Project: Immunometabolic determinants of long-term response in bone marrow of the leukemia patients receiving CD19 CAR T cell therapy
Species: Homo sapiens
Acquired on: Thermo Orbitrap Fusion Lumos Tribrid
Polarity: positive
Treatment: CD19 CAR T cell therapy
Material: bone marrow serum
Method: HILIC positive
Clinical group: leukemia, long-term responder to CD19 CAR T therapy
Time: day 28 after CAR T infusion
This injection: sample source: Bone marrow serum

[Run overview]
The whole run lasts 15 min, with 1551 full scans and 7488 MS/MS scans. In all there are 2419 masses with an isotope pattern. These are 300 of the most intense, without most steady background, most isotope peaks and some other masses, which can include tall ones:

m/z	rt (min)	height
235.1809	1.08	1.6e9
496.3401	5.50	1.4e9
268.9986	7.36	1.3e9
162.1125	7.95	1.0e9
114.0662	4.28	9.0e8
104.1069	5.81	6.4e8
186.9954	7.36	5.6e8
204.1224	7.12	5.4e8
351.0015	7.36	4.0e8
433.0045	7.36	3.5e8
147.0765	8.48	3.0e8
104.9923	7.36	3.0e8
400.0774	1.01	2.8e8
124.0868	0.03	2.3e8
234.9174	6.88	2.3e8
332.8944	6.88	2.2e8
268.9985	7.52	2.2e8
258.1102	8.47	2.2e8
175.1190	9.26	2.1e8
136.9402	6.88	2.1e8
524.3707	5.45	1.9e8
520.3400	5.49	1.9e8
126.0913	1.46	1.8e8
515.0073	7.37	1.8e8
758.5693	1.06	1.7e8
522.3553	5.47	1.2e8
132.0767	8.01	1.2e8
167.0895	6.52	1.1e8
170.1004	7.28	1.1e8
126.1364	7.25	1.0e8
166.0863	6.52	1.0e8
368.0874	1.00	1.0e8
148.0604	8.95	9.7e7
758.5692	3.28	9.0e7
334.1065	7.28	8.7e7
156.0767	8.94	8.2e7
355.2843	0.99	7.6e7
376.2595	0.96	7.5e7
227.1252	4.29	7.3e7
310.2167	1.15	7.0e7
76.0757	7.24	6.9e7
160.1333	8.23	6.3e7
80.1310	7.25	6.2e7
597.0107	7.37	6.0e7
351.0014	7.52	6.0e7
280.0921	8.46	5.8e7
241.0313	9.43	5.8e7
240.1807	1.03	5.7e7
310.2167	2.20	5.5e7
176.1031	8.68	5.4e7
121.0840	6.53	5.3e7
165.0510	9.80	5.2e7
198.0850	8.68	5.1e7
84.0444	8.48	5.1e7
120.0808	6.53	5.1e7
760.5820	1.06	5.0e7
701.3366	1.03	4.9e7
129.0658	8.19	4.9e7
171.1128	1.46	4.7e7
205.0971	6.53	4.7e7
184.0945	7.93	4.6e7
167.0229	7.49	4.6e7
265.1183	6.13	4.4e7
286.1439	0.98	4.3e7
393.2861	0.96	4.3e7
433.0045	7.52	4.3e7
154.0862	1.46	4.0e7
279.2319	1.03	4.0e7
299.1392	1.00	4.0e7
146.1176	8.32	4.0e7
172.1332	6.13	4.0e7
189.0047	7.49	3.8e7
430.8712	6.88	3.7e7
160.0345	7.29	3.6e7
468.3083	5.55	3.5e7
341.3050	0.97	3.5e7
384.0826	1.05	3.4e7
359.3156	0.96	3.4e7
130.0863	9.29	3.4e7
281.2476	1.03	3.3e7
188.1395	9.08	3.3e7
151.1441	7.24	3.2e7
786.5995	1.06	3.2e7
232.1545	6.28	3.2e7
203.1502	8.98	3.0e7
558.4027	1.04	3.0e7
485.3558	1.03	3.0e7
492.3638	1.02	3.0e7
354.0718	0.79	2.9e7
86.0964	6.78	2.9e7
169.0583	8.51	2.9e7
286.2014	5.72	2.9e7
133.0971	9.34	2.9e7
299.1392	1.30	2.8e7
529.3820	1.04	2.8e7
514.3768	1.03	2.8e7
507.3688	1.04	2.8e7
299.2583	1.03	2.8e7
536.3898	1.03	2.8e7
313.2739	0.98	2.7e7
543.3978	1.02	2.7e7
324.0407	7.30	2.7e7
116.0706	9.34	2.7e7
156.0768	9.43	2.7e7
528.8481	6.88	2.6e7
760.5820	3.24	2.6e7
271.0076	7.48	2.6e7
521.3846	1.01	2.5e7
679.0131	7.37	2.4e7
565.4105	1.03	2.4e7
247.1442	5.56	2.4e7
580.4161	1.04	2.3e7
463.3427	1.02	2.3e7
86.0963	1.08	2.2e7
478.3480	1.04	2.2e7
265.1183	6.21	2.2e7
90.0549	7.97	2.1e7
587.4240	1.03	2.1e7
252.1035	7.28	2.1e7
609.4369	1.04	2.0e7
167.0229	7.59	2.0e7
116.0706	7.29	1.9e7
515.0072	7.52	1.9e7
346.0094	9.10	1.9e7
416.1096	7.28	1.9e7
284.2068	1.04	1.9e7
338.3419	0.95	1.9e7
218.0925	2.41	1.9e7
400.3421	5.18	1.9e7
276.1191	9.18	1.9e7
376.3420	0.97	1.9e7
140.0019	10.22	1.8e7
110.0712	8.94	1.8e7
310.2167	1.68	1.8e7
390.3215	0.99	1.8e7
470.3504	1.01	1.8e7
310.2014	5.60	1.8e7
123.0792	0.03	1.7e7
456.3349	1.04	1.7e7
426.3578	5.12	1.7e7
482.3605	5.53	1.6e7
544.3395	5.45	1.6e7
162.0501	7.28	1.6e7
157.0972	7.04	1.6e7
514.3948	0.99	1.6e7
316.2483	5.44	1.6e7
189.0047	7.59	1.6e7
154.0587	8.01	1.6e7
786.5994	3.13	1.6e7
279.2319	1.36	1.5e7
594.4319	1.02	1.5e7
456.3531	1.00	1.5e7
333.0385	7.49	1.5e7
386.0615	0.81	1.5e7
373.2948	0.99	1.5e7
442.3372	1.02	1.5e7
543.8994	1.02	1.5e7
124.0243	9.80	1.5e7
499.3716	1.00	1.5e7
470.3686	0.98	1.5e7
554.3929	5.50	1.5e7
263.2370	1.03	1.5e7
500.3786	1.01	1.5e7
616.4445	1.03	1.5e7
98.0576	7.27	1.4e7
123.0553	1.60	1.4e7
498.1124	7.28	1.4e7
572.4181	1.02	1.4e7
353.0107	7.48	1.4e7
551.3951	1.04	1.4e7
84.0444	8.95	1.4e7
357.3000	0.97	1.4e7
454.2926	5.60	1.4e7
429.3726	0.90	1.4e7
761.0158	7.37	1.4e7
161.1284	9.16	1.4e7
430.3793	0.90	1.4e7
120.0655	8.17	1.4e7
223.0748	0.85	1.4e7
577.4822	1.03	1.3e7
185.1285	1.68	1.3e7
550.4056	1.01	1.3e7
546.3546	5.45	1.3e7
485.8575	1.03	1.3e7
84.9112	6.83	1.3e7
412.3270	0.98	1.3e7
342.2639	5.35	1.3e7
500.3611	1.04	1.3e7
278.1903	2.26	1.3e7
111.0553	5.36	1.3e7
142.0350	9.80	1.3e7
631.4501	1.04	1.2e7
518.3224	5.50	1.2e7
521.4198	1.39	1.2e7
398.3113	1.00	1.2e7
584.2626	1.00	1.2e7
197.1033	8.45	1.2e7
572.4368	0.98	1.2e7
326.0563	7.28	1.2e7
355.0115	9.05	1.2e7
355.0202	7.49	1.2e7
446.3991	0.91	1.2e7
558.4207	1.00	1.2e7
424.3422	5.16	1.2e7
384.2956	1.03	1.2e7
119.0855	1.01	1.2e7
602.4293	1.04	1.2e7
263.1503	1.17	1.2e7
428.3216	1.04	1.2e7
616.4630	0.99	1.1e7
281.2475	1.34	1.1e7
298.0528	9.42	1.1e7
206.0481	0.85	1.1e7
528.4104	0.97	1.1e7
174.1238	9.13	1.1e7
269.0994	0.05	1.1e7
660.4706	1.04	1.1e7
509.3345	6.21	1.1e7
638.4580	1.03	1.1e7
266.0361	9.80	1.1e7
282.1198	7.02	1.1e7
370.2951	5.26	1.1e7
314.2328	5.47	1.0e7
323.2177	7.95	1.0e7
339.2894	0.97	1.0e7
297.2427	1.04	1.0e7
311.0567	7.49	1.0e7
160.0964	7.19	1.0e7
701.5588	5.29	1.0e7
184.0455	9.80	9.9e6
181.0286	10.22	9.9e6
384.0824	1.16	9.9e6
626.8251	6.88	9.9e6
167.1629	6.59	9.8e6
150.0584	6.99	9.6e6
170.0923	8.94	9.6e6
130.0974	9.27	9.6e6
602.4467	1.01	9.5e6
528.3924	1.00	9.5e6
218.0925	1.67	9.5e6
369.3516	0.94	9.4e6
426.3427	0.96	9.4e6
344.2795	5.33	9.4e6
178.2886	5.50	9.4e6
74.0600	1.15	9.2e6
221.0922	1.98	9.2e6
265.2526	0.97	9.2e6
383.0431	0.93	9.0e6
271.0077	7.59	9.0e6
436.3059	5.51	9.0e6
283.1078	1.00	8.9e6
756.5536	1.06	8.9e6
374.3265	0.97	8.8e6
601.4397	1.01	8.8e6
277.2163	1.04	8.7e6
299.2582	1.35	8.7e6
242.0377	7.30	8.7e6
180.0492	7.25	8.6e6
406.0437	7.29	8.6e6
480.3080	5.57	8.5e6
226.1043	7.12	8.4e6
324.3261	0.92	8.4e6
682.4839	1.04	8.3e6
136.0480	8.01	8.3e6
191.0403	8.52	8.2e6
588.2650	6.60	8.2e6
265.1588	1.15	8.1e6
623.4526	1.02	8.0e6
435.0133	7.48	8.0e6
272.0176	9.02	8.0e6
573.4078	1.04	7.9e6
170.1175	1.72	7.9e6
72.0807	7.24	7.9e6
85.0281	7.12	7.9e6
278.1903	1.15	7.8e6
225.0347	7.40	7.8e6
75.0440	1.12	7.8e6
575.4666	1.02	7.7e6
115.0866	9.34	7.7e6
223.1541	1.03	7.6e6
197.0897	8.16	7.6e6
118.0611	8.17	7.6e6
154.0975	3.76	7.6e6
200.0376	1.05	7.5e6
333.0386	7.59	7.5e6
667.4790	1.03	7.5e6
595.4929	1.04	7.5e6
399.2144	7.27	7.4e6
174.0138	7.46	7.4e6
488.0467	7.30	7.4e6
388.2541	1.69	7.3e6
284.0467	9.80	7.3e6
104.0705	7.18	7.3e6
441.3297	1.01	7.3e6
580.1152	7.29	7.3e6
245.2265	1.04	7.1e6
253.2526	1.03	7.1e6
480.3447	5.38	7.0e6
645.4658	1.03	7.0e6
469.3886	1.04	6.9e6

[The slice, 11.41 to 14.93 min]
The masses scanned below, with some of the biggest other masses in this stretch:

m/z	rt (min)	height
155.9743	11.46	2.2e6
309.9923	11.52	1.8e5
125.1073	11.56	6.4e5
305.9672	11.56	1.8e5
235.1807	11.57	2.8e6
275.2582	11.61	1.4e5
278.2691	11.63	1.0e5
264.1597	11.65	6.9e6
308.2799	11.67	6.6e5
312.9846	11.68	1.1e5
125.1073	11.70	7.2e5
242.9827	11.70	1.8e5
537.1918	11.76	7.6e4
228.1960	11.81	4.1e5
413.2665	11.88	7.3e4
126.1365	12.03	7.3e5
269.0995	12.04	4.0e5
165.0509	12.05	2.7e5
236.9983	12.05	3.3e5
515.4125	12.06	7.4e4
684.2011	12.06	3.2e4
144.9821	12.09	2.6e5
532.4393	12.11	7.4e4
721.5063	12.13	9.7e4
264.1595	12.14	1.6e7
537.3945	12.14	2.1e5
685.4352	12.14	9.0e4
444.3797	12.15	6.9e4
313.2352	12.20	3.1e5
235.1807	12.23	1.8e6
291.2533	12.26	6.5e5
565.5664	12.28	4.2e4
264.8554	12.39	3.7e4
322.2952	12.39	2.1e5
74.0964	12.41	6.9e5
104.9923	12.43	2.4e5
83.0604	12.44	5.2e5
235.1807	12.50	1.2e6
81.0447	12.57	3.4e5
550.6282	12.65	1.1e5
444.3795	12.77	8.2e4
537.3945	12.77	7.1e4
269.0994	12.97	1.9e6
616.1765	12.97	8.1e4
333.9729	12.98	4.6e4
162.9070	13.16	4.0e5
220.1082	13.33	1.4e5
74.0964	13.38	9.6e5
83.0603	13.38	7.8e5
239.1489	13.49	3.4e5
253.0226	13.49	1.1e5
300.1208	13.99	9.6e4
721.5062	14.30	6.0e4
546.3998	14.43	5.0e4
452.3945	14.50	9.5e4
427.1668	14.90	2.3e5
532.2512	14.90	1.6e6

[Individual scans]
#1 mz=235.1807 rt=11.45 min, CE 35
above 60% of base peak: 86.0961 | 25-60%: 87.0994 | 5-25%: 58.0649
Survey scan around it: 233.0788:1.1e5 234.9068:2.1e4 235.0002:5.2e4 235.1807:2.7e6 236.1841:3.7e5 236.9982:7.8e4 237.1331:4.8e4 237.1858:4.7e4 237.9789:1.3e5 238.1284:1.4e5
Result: Likely formula C14H22N2O ([M+H]+, ion C14H23N2O+). Likely class: Benzene and substituted derivatives.
Fragment ions: 58.0649 C3H8N+; 86.0961 C5H12N+

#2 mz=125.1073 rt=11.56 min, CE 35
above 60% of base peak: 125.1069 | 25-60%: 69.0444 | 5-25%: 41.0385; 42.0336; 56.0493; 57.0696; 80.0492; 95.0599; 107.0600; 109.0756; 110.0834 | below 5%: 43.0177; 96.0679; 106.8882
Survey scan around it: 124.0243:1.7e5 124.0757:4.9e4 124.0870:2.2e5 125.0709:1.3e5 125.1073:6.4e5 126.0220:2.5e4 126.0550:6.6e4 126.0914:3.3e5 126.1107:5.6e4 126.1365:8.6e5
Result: Composition C7H13N2+; not identified further. Likely class: Azoles.
Fragment ions: 41.0385 C3H5+; 42.0336 C2H4N+; 56.0493 C3H6N+; 57.0696 C4H9+; 69.0444 C3H5N2+; 80.0492 C5H6N+; 95.0599 C5H7N2+; 109.0756 C6H9N2+; 125.1069 precursor

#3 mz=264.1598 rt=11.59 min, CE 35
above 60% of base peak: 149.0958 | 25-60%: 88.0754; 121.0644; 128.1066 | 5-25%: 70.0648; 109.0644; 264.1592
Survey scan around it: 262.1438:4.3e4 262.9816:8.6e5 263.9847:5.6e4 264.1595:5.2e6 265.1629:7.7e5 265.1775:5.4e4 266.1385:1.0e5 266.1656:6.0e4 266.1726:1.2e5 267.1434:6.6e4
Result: Likely formula C15H21NO3 ([M+H]+, ion C15H22NO3+).
Ranked candidates for C15H21NO3 [M+H]+: 49% 1-(4-methoxyphenyl)-2-methyl-2-morpholin-4-ylpropan-1-one, COc1ccc(C(=O)C(C)(C)N2CCOCC2)cc1; 26% 1-(3-methoxyphenyl)-2-methyl-2-morpholin-4-ylpropan-1-one, COc1cccc(C(=O)C(C)(C)N2CCOCC2)c1; 25% not listed
Fragment ions: 70.0648 C4H8N+; 88.0754 C4H10NO+; 109.0644 C7H9O+; 121.0644 C8H9O+; 128.1066 C7H14NO+; 149.0958 C10H13O+; 264.1592 precursor

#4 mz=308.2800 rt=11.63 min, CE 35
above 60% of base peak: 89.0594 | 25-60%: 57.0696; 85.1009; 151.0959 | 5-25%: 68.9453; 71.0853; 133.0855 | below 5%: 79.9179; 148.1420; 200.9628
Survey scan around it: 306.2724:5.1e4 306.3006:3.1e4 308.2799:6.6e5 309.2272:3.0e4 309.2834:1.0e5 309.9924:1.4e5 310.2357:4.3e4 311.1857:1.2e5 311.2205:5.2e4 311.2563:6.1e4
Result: Likely formula C16H34O4 ([M+NH4]+, ion C16H38NO4+).
Ranked candidates for C16H34O4 [M+NH4]+: 49% 2-[2-(2-decoxyethoxy)ethoxy]ethanol, CCCCCCCCCCOCCOCCOCCO; 14% 2-[2-[2-(8-methylnonoxy)ethoxy]ethoxy]ethanol, CC(C)CCCCCCCOCCOCCOCCO; 6% 2-[2-[2-(3-methylnonoxy)ethoxy]ethoxy]ethanol, CCCCCCC(C)CCOCCOCCOCCO; 4% 2-[2-[2-(7-methylnonoxy)ethoxy]ethoxy]ethanol, CCC(C)CCCCCCOCCOCCOCCO; 27% not listed
Fragment ions: 57.0696 C4H9+; 71.0853 C5H11+; 85.1009 C6H13+; 151.0959 C6H15O4+

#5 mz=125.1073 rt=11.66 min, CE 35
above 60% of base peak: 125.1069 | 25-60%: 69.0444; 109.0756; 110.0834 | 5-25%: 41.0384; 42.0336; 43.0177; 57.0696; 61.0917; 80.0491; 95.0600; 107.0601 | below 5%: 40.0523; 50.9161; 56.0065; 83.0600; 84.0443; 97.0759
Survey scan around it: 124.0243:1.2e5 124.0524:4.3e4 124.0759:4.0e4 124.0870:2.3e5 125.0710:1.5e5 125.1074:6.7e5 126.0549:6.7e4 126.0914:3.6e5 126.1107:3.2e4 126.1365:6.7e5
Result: Composition C7H13N2+; not identified further.
Fragment ions: 41.0384 C3H5+; 42.0336 C2H4N+; 57.0696 C4H9+; 69.0444 C3H5N2+; 80.0491 C5H6N+; 83.0600 C4H7N2+; 95.0600 C5H7N2+; 97.0759 C5H9N2+; 109.0756 C6H9N2+; 125.1069 precursor

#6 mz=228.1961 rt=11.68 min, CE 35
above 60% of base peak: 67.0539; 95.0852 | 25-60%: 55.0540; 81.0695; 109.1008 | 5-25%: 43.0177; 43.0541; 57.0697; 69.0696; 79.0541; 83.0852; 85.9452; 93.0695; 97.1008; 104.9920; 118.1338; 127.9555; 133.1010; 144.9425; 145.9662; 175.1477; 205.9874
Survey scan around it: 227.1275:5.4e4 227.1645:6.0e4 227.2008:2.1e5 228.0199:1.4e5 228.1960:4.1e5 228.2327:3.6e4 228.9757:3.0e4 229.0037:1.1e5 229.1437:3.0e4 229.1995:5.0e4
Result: Composition C13H26NO2+; not identified further.
Fragment ions: 43.0177 C2H3O+; 43.0541 C3H7+; 55.0540 C4H7+; 57.0697 C4H9+; 67.0539 C5H7+; 69.0696 C5H9+; 79.0541 C6H7+; 81.0695 C6H9+; 83.0852 C6H11+; 93.0695 C7H9+; 95.0852 C7H11+; 97.1008 C7H13+; 109.1008 C8H13+; 133.1010 C10H13+; 175.1477 C13H19+

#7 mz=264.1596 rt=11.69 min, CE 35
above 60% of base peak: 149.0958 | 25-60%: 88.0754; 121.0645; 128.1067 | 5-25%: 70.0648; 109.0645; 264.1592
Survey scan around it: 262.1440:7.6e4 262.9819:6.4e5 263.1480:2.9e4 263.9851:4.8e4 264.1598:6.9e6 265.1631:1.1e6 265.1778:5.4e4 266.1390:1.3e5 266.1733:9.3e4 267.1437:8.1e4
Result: Composition C15H22NO3+; not identified further.
Fragment ions: 70.0648 C4H8N+; 88.0754 C4H10NO+; 109.0645 C7H9O+; 121.0645 C8H9O+; 128.1067 C7H14NO+; 149.0958 C10H13O+; 264.1592 precursor

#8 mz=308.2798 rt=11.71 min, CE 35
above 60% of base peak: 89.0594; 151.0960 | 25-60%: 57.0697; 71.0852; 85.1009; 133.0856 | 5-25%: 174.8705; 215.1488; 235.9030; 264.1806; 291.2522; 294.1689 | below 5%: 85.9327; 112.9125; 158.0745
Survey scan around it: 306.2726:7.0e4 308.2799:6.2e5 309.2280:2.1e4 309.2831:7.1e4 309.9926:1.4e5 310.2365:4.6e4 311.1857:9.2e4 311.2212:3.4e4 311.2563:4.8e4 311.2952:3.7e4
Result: Likely formula C16H34O4 ([M+NH4]+, ion C16H38NO4+).
Ranked candidates for C16H34O4 [M+NH4]+: 49% 2-[2-(2-decoxyethoxy)ethoxy]ethanol, CCCCCCCCCCOCCOCCOCCO; 14% 2-[2-[2-(8-methylnonoxy)ethoxy]ethoxy]ethanol, CC(C)CCCCCCCOCCOCCOCCO; 6% 2-[2-[2-(3-methylnonoxy)ethoxy]ethoxy]ethanol, CCCCCCC(C)CCOCCOCCOCCO; 4% 2-[2-[2-(7-methylnonoxy)ethoxy]ethoxy]ethanol, CCC(C)CCCCCCOCCOCCOCCO; 27% not listed
Fragment ions: 57.0697 C4H9+; 71.0852 C5H11+; 85.1009 C6H13+; 151.0960 C6H15O4+; 291.2522 C16H35O4+

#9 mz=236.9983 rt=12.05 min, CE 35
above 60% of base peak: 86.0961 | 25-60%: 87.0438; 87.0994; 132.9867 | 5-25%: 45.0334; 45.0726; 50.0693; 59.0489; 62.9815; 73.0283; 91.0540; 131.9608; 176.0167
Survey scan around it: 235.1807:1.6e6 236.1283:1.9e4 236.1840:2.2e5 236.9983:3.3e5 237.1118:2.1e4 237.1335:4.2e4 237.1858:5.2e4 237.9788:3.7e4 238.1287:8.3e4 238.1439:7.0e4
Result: No annotation.

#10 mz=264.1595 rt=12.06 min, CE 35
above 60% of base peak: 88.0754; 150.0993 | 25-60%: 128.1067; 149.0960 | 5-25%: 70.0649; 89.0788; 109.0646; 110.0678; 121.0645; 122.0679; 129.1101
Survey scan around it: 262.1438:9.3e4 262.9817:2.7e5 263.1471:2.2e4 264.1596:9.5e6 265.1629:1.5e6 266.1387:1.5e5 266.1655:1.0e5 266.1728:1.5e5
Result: Likely formula C15H21NO3 ([M+H]+, ion C15H22NO3+).
Ranked candidates for C15H21NO3 [M+H]+: 27% 1-(4-methoxyphenyl)-2-methyl-2-morpholin-4-ylpropan-1-one, COc1ccc(C(=O)C(C)(C)N2CCOCC2)cc1; 5% 1-(3-methoxyphenyl)-2-methyl-2-morpholin-4-ylpropan-1-one, COc1cccc(C(=O)C(C)(C)N2CCOCC2)c1; 4% 2-(4-methoxyphenyl)-2-methyl-1-morpholin-4-ylpropan-1-one, COc1ccc(C(C)(C)C(=O)N2CCOCC2)cc1; 64% not listed
Fragment ions: 70.0649 C4H8N+; 88.0754 C4H10NO+; 109.0646 C7H9O+; 121.0645 C8H9O+; 128.1067 C7H14NO+; 149.0960 C10H13O+

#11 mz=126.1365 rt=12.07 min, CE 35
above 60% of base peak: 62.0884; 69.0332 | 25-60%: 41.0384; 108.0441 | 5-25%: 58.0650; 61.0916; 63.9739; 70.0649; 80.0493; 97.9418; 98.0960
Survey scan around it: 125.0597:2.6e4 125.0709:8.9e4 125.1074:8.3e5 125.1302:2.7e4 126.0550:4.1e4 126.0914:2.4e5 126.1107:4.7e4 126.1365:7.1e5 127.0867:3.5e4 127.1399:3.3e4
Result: Unassigned.

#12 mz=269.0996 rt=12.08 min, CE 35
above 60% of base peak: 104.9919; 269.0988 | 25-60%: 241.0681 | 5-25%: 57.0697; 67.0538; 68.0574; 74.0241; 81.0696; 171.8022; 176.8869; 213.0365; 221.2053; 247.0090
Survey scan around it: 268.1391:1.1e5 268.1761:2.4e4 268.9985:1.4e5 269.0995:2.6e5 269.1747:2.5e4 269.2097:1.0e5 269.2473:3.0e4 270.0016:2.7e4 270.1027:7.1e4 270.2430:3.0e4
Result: Composition C17H17OS+; not identified further. This scan alone may not settle the call. Some main peaks are unassigned, so the spectrum may be mixed. The spectrum may be mixed.

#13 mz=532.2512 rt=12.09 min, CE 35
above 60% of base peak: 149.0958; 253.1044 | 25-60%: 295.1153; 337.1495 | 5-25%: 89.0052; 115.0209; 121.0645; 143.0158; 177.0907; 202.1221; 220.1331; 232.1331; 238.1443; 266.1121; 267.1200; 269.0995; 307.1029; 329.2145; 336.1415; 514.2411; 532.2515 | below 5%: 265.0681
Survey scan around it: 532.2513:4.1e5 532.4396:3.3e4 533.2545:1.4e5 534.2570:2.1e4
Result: Low-mass fragments fit 149.0958 C10H13O+, 121.0645 C8H9O+.

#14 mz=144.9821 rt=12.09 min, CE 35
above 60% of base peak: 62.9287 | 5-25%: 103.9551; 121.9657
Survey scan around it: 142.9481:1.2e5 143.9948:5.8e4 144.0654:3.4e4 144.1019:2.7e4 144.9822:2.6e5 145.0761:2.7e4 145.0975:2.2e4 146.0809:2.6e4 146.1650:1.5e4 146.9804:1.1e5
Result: Reads as inorganic or metal-containing ion.

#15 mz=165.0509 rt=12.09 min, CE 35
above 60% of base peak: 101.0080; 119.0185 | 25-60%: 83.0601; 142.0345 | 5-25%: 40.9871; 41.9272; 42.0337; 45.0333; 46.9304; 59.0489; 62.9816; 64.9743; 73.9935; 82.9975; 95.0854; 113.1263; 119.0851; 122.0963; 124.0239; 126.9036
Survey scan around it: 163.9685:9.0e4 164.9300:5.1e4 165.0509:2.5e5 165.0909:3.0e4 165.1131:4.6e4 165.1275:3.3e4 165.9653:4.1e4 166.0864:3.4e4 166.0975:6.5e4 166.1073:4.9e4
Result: Probably not a sample metabolite as such: magnesium adduct ion, MgC6H9N2O2+.

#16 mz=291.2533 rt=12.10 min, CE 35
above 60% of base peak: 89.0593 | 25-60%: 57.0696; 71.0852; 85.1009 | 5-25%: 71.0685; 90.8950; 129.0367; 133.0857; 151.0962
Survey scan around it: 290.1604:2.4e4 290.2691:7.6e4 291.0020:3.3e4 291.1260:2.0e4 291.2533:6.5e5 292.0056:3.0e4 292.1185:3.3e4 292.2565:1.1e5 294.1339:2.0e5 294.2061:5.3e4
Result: Likely 2-[2-(2-decoxyethoxy)ethoxy]ethanol, CCCCCCCCCCOCCOCCOCCO or a close isomer (C16H34O4, [M+H]+). Likely class: Organooxygen compounds.
Fragment ions: 57.0696 C4H9+; 71.0852 C5H11+; 85.1009 C6H13+; 151.0962 C6H15O4+

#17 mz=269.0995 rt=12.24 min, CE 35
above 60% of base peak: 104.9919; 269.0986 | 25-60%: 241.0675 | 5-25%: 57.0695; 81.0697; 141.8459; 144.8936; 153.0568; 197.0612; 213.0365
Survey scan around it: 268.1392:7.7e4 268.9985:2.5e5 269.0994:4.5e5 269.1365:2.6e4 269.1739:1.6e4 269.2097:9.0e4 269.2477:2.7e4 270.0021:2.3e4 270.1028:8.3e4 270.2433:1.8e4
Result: Composition C17H17OS+; not identified further. This scan alone may not settle the call.

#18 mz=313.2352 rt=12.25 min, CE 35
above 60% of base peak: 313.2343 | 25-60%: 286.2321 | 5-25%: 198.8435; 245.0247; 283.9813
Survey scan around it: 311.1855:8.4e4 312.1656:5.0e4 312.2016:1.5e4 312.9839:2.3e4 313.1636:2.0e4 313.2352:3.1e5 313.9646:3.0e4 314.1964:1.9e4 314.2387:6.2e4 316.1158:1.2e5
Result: Composition C16H34NaO4+; not identified further. Another ion of the same compound would help confirm this.

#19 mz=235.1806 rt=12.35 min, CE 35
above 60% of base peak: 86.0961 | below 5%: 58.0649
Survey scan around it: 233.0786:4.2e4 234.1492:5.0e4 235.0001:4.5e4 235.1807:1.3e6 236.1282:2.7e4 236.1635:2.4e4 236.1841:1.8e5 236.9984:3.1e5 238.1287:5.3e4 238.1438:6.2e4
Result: Likely formula C14H22N2O ([M+H]+, ion C14H23N2O+).
Fragment ions: 58.0649 C3H8N+; 86.0961 C5H12N+

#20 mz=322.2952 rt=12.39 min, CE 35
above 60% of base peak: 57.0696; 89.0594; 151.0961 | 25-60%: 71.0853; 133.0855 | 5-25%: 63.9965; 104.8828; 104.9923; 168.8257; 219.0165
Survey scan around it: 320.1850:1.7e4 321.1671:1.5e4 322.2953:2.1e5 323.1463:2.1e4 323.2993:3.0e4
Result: [M+NH4]+ of C17H36O4; a weak lead is 2-[2-(2-undecoxyethoxy)ethoxy]ethanol, CCCCCCCCCCCOCCOCCOCCO or something close to it.
Ranked candidates for C17H36O4 [M+NH4]+: 40% 2-[2-(2-undecoxyethoxy)ethoxy]ethanol, CCCCCCCCCCCOCCOCCOCCO; 60% not listed
Fragment ions: 57.0696 C4H9+; 71.0853 C5H11+; 151.0961 C6H15O4+

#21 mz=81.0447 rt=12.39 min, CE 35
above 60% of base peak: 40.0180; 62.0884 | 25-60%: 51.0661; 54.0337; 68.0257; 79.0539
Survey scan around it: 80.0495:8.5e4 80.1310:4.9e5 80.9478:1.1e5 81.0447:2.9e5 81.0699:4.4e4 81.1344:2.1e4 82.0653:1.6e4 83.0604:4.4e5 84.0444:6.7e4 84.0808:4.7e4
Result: Ion formula probably C4H5N2+. Some main peaks are unassigned, so the spectrum may be mixed.

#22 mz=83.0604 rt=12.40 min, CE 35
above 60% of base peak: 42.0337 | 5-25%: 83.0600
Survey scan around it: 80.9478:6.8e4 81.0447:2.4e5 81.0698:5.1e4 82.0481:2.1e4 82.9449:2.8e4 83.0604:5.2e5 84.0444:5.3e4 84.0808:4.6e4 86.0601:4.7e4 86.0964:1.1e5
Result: Composition C4H7N2+; not identified further. Possibly formed in the source.
Fragment ions: 42.0337 C2H4N+; 83.0600 precursor

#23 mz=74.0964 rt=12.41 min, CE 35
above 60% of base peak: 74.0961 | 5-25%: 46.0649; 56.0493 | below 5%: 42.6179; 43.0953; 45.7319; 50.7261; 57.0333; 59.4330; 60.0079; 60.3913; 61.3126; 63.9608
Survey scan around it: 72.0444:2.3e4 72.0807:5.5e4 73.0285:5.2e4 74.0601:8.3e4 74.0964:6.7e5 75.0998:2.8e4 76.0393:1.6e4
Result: Composition C4H12N+; not identified further.

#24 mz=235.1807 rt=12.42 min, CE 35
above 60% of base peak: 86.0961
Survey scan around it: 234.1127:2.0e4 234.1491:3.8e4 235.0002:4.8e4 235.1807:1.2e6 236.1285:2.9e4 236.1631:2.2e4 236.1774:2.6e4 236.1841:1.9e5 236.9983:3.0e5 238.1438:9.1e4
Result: Likely formula C14H22N2O ([M+H]+, ion C14H23N2O+).
Fragment ions: 86.0961 C5H12N+

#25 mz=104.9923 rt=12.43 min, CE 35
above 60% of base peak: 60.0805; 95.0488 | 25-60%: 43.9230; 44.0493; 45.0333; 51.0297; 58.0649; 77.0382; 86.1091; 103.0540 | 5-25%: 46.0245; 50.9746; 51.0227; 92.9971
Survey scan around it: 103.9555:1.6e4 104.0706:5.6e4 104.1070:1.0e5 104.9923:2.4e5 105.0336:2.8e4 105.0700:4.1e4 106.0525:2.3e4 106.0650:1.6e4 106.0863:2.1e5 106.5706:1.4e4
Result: Not annotated.

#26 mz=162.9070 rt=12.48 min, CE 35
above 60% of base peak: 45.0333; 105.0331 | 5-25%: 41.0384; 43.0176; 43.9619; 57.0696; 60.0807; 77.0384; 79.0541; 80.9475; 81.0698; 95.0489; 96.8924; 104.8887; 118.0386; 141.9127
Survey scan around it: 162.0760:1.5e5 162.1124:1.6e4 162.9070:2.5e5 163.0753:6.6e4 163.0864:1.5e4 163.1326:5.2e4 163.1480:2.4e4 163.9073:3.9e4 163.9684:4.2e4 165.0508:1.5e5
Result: No annotation.

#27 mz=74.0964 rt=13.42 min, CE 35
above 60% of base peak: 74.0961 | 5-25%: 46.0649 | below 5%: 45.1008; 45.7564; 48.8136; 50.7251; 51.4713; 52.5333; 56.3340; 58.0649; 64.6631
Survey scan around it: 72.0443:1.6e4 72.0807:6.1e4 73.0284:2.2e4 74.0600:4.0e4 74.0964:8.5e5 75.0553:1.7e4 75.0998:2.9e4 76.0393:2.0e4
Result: Composition C4H12N+; not identified further. Likely class: Organonitrogen compounds.
Fragment ions: 46.0649 C2H8N+; 58.0649 C3H8N+; 74.0961 precursor

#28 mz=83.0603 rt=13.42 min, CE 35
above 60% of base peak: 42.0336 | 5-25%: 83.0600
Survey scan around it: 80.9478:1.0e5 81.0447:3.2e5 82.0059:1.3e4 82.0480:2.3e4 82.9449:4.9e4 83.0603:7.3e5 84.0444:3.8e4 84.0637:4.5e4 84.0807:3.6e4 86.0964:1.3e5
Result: Composition C4H7N2+; not identified further.
Fragment ions: 42.0336 C2H4N+; 83.0600 precursor

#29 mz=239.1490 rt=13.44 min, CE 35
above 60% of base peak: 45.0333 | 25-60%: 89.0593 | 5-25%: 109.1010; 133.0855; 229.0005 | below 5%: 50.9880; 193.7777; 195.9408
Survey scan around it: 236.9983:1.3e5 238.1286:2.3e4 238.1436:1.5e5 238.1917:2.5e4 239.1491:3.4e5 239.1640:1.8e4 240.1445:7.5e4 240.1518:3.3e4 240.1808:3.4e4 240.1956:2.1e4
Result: Likely pentaethylene glycol, OCCOCCOCCOCCOCCO or a close isomer (C10H22O6, [M+H]+).
Ranked candidates for C10H22O6 [M+H]+: 48% pentaethylene glycol, OCCOCCOCCOCCOCCO; 52% not listed
Fragment ions: 45.0333 C2H5O+; 89.0593 C4H9O2+; 109.1010 C8H13+; 133.0855 C6H13O3+

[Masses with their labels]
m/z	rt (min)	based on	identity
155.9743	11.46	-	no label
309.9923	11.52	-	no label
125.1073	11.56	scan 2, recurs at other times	C7H13N2+ (perhaps background, or a peak's tail)
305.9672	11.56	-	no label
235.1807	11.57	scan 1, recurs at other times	probably C14H22N2O [M+H]+ (perhaps background, or a peak's tail)
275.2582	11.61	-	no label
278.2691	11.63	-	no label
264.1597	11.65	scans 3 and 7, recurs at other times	probably C15H21NO3 [M+H]+ (perhaps background, or a peak's tail)
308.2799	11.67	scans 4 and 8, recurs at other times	probably C16H34O4 [M+NH4]+ (perhaps background, or a peak's tail)
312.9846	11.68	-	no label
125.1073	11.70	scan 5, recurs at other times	C7H13N2+ (perhaps background, or a peak's tail)
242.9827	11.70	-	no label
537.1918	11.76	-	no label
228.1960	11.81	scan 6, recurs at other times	C13H26NO2+ (perhaps background, or a peak's tail)
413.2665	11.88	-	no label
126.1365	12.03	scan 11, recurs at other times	no label (perhaps background, or a peak's tail)
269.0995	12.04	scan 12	probably C17H17OS+ (the spectrum may be mixed)
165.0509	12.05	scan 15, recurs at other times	probably a magnesium adduct ion (perhaps background, or a peak's tail)
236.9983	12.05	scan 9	no label
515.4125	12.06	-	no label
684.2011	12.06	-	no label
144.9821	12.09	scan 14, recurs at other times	probably an inorganic or metal-containing ion (perhaps background, or a peak's tail)
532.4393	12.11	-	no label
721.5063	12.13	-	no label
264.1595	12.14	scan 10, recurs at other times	probably C15H21NO3 [M+H]+ (perhaps background, or a peak's tail)
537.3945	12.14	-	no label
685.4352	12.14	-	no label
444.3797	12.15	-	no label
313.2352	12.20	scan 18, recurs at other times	probably C16H34NaO4+ (perhaps background, or a peak's tail)
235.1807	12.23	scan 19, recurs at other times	probably C14H22N2O [M+H]+ (perhaps background, or a peak's tail)
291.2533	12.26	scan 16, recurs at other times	likely 2-[2-(2-decoxyethoxy)ethoxy]ethanol or an isomer, C16H34O4 [M+H]+, usually a lab contaminant (perhaps background, or a peak's tail)
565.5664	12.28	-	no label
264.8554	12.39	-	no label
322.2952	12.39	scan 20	tentatively 2-[2-(2-undecoxyethoxy)ethoxy]ethanol or an isomer, C17H36O4 [M+NH4]+, usually a lab contaminant
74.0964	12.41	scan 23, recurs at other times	probably C4H12N+ (perhaps background, or a peak's tail)
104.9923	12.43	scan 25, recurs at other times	no label (perhaps background, or a peak's tail)
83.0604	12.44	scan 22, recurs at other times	C4H7N2+ (perhaps background, or a peak's tail)
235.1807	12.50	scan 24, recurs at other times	probably C14H22N2O [M+H]+ (perhaps background, or a peak's tail)
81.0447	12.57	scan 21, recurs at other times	tentatively C4H5N2+ (the spectrum may be mixed) (perhaps background, or a peak's tail)
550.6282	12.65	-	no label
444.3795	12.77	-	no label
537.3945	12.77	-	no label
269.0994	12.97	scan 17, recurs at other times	probably C17H17OS+ (perhaps background, or a peak's tail)
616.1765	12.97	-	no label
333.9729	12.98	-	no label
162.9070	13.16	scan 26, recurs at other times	no label (perhaps background, or a peak's tail)
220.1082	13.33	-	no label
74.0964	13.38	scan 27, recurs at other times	C4H12N+ (perhaps background, or a peak's tail)
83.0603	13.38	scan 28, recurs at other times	C4H7N2+ (perhaps background, or a peak's tail)
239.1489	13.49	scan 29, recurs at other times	likely pentaethylene glycol or an isomer, C10H22O6 [M+H]+, usually a lab contaminant (perhaps background, or a peak's tail)
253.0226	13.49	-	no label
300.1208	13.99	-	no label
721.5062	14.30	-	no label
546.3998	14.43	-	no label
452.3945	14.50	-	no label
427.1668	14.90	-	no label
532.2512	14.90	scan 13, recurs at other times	no label (perhaps background, or a peak's tail)